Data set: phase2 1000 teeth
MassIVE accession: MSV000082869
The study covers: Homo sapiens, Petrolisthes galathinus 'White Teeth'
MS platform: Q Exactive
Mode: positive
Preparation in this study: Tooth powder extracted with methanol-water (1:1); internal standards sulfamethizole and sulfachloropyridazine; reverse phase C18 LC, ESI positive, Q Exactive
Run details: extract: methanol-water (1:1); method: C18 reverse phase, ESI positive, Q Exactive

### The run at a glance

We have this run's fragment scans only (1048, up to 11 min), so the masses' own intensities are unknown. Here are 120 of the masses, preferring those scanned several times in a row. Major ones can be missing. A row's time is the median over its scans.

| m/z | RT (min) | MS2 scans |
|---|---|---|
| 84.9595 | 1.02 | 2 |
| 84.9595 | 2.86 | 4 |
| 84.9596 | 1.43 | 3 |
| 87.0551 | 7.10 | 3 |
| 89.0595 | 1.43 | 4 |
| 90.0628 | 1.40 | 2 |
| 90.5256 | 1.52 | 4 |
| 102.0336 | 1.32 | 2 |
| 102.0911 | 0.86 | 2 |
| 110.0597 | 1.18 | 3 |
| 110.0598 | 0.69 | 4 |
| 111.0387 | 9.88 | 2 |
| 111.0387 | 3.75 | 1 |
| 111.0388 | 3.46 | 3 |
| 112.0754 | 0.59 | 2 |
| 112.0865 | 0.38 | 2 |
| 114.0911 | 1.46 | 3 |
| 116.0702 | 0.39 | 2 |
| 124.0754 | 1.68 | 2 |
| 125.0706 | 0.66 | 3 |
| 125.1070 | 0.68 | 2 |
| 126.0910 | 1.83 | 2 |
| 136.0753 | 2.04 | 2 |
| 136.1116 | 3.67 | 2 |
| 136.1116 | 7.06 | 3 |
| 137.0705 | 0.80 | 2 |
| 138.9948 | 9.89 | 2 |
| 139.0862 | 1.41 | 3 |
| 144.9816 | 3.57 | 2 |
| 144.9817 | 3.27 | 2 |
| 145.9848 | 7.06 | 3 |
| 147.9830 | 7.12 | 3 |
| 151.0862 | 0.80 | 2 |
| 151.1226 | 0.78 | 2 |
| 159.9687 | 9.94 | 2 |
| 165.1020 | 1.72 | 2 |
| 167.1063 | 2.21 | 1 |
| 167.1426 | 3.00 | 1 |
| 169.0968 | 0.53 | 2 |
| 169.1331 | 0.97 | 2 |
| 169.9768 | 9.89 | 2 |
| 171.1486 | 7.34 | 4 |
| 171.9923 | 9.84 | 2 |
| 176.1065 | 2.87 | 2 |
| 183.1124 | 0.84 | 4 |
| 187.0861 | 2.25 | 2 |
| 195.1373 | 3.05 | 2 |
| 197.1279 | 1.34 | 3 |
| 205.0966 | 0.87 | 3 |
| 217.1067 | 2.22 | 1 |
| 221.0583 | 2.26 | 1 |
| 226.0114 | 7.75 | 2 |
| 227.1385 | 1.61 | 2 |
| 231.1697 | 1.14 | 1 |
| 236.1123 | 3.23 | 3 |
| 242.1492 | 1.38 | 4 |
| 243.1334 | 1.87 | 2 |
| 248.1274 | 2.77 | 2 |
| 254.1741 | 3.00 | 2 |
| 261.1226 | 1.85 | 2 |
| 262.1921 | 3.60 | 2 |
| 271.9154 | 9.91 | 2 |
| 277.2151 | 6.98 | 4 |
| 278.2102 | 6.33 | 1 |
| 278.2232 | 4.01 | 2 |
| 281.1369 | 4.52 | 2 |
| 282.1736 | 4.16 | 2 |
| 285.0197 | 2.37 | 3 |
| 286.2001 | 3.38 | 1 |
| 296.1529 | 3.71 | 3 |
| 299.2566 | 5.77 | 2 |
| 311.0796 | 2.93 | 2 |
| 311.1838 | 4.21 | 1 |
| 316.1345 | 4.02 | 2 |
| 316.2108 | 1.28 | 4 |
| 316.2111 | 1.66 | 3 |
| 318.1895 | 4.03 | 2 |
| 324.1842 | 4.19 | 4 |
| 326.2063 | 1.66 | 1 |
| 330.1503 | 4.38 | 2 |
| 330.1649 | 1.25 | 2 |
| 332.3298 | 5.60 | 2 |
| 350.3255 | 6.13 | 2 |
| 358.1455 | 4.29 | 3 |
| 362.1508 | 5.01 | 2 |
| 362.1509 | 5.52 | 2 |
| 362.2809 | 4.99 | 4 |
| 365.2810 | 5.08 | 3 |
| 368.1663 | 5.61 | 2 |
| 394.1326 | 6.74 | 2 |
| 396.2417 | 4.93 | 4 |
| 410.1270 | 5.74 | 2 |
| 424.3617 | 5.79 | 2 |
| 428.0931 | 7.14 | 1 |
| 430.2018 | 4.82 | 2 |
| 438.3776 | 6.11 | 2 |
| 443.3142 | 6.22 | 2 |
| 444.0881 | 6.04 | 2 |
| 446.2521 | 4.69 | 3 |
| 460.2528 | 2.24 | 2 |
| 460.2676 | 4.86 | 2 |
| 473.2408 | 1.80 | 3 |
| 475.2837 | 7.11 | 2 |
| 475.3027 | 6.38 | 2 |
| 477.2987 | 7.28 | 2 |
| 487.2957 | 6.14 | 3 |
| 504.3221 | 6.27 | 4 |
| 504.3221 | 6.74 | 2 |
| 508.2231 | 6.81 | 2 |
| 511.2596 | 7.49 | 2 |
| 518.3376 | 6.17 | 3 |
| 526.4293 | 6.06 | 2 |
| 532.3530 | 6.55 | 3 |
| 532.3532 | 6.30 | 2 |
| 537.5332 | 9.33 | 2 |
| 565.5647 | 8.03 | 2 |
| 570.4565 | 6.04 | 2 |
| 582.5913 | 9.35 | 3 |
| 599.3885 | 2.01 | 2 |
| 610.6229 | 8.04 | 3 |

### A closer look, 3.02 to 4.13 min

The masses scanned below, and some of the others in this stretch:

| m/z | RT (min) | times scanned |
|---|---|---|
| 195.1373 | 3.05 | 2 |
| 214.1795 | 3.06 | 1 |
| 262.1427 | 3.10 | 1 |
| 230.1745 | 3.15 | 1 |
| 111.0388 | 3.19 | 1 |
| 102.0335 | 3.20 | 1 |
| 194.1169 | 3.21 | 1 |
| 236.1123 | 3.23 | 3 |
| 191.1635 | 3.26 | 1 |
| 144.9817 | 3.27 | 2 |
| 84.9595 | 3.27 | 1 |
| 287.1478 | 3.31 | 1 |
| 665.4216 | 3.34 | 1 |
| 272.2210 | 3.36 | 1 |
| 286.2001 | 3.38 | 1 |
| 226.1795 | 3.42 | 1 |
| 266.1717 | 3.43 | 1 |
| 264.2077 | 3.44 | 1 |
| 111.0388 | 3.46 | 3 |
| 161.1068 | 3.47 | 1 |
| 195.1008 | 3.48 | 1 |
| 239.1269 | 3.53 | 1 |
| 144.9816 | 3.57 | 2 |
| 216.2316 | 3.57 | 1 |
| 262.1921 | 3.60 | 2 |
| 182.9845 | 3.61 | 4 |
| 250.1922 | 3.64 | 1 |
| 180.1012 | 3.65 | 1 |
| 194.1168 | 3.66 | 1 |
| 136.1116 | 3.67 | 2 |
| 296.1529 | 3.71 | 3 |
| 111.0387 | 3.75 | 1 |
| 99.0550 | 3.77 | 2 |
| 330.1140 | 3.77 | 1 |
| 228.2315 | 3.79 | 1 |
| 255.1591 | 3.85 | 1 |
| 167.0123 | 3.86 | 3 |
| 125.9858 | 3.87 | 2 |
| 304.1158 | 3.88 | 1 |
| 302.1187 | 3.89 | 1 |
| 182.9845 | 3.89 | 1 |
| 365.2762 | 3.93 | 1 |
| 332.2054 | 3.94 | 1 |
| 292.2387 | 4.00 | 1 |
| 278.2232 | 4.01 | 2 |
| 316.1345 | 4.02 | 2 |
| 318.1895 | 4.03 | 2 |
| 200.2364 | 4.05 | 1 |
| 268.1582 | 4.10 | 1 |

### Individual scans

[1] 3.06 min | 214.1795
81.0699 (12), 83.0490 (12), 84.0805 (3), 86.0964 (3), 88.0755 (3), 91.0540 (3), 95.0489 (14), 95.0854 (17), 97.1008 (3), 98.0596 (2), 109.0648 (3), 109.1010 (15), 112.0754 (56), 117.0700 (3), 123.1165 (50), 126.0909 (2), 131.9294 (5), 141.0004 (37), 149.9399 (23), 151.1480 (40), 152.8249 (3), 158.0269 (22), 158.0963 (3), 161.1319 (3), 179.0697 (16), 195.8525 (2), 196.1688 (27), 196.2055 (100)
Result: C12H24NO2+; most likely C12H23NO2 as [M+H]+. No structure assigned. (p = 0.83).
Annotated peaks:
- 81.0699 C6H9+
- 83.0490 C5H7O+
- 95.0489 C6H7O+
- 95.0854 C7H11+
- 109.1010 C8H13+
- 112.0754 C6H10NO+
- 123.1165 C9H15+ loss of C3H9NO2
- 151.1480 C11H19+ loss of CH5NO2
- 196.1688 C12H22NO+ loss of H2O

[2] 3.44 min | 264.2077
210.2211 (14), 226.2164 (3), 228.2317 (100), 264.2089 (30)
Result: Ion formula probably C14H31ClNO+. (p = 0.57).
Annotated peaks:
- 210.2211 C14H28N+
- 228.2317 C14H30NO+ loss of HCl
- 264.2089 precursor

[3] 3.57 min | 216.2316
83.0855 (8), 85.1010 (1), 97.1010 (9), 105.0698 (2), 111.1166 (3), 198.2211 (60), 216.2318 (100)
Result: A weak lead: SPB 13:0;O, C13H29NO, [M+H]+. (p = 0.59).
Annotated peaks:
- 83.0855 C6H11+
- 97.1010 C7H13+
- 111.1166 C8H15+
- 198.2211 C13H28N+ loss of H2O
- 216.2318 precursor

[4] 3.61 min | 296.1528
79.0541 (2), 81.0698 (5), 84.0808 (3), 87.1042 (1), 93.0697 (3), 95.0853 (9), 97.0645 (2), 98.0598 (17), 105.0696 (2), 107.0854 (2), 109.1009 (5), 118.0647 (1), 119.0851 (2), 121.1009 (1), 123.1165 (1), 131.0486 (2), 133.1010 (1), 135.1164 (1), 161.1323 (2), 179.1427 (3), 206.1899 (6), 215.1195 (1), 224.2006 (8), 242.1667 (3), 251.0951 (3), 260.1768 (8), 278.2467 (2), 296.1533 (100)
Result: Mass differences fit HCl to 260.1768, C2H7N to 251.0951. Low-mass fragments fit 161.1323 C12H17+, 135.1164 C10H15+, 133.1010 C10H13+, 123.1165 C9H15+, 121.1009 C9H13+, 119.0851 C9H11+, 118.0647 C8H8N+, 109.1009 C8H13+, 107.0854 C8H11+, 105.0696 C8H9+, 98.0598 C5H8NO+, 97.0645 C6H9O+, 95.0853 C7H11+, 93.0697 C7H9+, 84.0808 C5H10N+, 81.0698 C6H9+, 79.0541 C6H7+. Possible markers: 84.0808 (lysine or pipecolate immonium). Formula: undetermined. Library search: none.

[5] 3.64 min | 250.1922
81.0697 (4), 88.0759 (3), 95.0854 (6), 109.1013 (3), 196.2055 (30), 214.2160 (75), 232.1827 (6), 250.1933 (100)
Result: C13H29ClNO+; most likely C13H28ClNO as [M+H]+. No structure assigned. (p = 0.79).
Annotated peaks:
- 81.0697 C6H9+
- 95.0854 C7H11+
- 196.2055 C13H26N+
- 214.2160 C13H28NO+ loss of HCl
- 232.1827 C13H27ClN+ loss of H2O
- 250.1933 precursor

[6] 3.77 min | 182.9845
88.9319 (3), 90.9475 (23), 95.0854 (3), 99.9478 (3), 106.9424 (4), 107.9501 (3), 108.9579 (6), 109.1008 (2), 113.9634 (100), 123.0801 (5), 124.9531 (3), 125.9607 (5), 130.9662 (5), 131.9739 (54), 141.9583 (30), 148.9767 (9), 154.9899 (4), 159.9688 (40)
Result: Reads as inorganic or metal-containing ion. (p = 0.80)

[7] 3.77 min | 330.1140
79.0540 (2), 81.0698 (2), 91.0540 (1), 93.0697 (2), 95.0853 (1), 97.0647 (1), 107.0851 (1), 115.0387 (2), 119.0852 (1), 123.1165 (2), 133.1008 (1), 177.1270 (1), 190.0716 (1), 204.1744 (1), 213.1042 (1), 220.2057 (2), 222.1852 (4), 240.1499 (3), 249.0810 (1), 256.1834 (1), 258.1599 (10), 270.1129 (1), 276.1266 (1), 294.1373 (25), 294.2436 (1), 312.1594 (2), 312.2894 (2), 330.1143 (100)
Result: Mass differences fit HCl to 294.1373. Low-mass fragments fit 123.1165 C9H15+, 115.0387 C5H7O3+, 93.0697 C7H9+, 81.0698 C6H9+, 79.0540 C6H7+. Formula: undetermined. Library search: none.

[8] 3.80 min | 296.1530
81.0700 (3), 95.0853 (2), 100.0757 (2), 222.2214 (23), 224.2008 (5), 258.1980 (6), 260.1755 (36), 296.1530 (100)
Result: Low-mass fragments fit 100.0757 C5H10NO+, 81.0700 C6H9+. Formula: undetermined. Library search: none.

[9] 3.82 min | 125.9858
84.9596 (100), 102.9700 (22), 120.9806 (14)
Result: Reads as calcium adduct ion (CaC3H4NO2+). (p = 0.65)

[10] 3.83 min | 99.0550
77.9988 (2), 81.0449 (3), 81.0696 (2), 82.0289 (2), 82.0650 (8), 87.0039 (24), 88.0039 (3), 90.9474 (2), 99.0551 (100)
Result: C4H7N2O+; most likely C4H6N2O as [M+H]+. No structure assigned.

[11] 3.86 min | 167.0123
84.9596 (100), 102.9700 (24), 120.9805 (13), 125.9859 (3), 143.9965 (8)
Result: Reads as inorganic or metal-containing ion. (p = 0.80)

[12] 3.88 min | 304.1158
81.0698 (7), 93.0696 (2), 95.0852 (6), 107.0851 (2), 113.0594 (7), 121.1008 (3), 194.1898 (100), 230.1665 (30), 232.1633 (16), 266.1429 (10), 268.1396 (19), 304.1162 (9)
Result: Mass differences fit HCl to 268.1396. Low-mass fragments fit 113.0594 C6H9O2+, 95.0852 C7H11+, 81.0698 C6H9+. Formula: undetermined. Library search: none.

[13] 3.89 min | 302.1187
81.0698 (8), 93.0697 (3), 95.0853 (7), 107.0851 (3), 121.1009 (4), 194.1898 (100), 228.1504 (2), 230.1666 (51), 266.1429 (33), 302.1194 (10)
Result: Mass differences fit HCl to 266.1429. Low-mass fragments fit 95.0853 C7H11+, 81.0698 C6H9+. Formula: undetermined. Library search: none.

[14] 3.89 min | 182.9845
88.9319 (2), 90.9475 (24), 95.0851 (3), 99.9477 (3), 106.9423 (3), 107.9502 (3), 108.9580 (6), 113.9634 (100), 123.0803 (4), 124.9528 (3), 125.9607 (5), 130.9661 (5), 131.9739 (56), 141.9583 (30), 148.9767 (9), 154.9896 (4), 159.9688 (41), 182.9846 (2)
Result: Reads as inorganic or metal-containing ion. (p = 0.80)

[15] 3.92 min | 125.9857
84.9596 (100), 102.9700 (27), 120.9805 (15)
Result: Reads as calcium adduct ion (CaC3H4NO2+). (p = 0.65)

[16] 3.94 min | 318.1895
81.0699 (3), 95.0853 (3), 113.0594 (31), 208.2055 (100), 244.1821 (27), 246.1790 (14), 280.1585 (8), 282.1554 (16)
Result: Ion formula probably C15H28NO6+. This scan alone may not settle the call. (p = 0.82).
Annotated peaks:
- 113.0594 C6H9O2+

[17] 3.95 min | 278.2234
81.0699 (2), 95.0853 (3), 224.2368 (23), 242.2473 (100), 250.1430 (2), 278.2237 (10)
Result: C15H33ClNO+; most likely C15H32ClNO as [M+H]+. No structure assigned. (p = 0.73).
Annotated peaks:
- 224.2368 C15H30N+
- 242.2473 C15H32NO+ loss of HCl
- 278.2237 precursor

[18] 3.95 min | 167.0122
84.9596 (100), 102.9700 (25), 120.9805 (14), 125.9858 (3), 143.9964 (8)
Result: Reads as inorganic or metal-containing ion. (p = 0.80)

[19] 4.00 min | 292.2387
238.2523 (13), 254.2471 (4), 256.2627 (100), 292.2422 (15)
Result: The ion is C16H35ClNO+. (p = 0.93).
Annotated peaks:
- 238.2523 C16H32N+
- 256.2627 C16H34NO+ loss of HCl
- 292.2422 precursor
Possible structures for C16H34ClNO [M+H]+ (probability):
- 15% 6-chloro-4-(dimethylamino)tetradecan-2-ol, CCCCCCCCC(Cl)CC(CC(C)O)N(C)C
- 6% 2-chloro-N,N-dimethyl-4-(8-methylnonoxy)butan-2-amine, CC(C)CCCCCCCOCCC(C)(Cl)N(C)C
- 79% not listed

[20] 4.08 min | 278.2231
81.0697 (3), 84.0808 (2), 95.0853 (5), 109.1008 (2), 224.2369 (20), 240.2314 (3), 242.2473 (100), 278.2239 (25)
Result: C15H33ClNO+; most likely C15H32ClNO as [M+H]+. No structure assigned. (p = 0.73).
Annotated peaks:
- 95.0853 C7H11+
- 224.2369 C15H30N+
- 242.2473 C15H32NO+ loss of HCl
- 278.2239 precursor

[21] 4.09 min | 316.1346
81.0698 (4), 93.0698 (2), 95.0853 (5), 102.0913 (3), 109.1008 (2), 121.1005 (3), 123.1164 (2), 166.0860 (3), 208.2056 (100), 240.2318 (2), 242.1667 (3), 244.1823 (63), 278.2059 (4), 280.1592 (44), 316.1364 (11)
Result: Mass differences fit HCl to 280.1592. Low-mass fragments fit 95.0853 C7H11+. Formula: undetermined. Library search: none.

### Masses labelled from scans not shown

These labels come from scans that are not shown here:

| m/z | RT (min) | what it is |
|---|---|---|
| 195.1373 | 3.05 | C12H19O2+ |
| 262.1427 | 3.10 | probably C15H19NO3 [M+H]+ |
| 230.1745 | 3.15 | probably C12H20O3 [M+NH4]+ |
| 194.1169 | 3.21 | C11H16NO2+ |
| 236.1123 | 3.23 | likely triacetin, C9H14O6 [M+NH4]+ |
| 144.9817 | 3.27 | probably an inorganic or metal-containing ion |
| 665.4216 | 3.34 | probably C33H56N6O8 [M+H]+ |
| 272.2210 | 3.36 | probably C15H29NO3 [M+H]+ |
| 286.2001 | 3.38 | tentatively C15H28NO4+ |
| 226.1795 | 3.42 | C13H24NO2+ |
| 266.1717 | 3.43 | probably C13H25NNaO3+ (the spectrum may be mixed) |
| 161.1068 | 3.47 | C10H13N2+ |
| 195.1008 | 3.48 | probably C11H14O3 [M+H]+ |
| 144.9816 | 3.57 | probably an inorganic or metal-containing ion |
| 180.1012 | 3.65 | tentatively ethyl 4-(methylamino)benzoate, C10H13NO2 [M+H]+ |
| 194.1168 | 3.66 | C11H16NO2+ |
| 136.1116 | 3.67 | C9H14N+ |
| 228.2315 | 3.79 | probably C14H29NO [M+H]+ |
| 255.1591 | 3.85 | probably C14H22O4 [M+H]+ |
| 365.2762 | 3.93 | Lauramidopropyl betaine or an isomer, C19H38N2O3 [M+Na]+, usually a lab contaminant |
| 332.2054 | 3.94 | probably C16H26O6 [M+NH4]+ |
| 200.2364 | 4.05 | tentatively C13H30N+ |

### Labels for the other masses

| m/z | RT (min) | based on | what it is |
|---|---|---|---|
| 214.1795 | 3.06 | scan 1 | probably C12H23NO2 [M+H]+ |
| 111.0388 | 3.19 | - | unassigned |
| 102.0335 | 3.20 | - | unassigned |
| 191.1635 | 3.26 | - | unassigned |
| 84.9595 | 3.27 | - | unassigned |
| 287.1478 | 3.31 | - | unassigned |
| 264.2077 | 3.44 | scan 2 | tentatively C14H31ClNO+ |
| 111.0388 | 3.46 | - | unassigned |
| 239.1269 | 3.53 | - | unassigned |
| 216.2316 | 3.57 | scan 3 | tentatively SPB 13:0;O, C13H29NO [M+H]+ |
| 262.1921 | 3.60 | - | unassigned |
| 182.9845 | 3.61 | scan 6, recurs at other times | probably an inorganic or metal-containing ion (perhaps background, or a peak's tail) |
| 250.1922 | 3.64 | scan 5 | probably C13H28ClNO [M+H]+ |
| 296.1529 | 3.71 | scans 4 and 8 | unassigned |
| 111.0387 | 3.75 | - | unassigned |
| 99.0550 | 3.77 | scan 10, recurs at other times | probably C4H6N2O [M+H]+ (perhaps background, or a peak's tail) |
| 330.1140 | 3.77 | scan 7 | unassigned |
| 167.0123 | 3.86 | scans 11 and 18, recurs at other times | probably an inorganic or metal-containing ion (perhaps background, or a peak's tail) |
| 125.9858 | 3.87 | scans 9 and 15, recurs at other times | probably a calcium adduct ion (perhaps background, or a peak's tail) |
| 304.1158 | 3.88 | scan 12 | unassigned |
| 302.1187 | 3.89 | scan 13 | unassigned |
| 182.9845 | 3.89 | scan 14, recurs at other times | probably an inorganic or metal-containing ion (perhaps background, or a peak's tail) |
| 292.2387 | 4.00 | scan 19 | C16H35ClNO+ |
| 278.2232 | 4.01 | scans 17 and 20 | probably C15H32ClNO [M+H]+ |
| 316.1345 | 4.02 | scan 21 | unassigned |
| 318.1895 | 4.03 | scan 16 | tentatively C15H28NO6+ |
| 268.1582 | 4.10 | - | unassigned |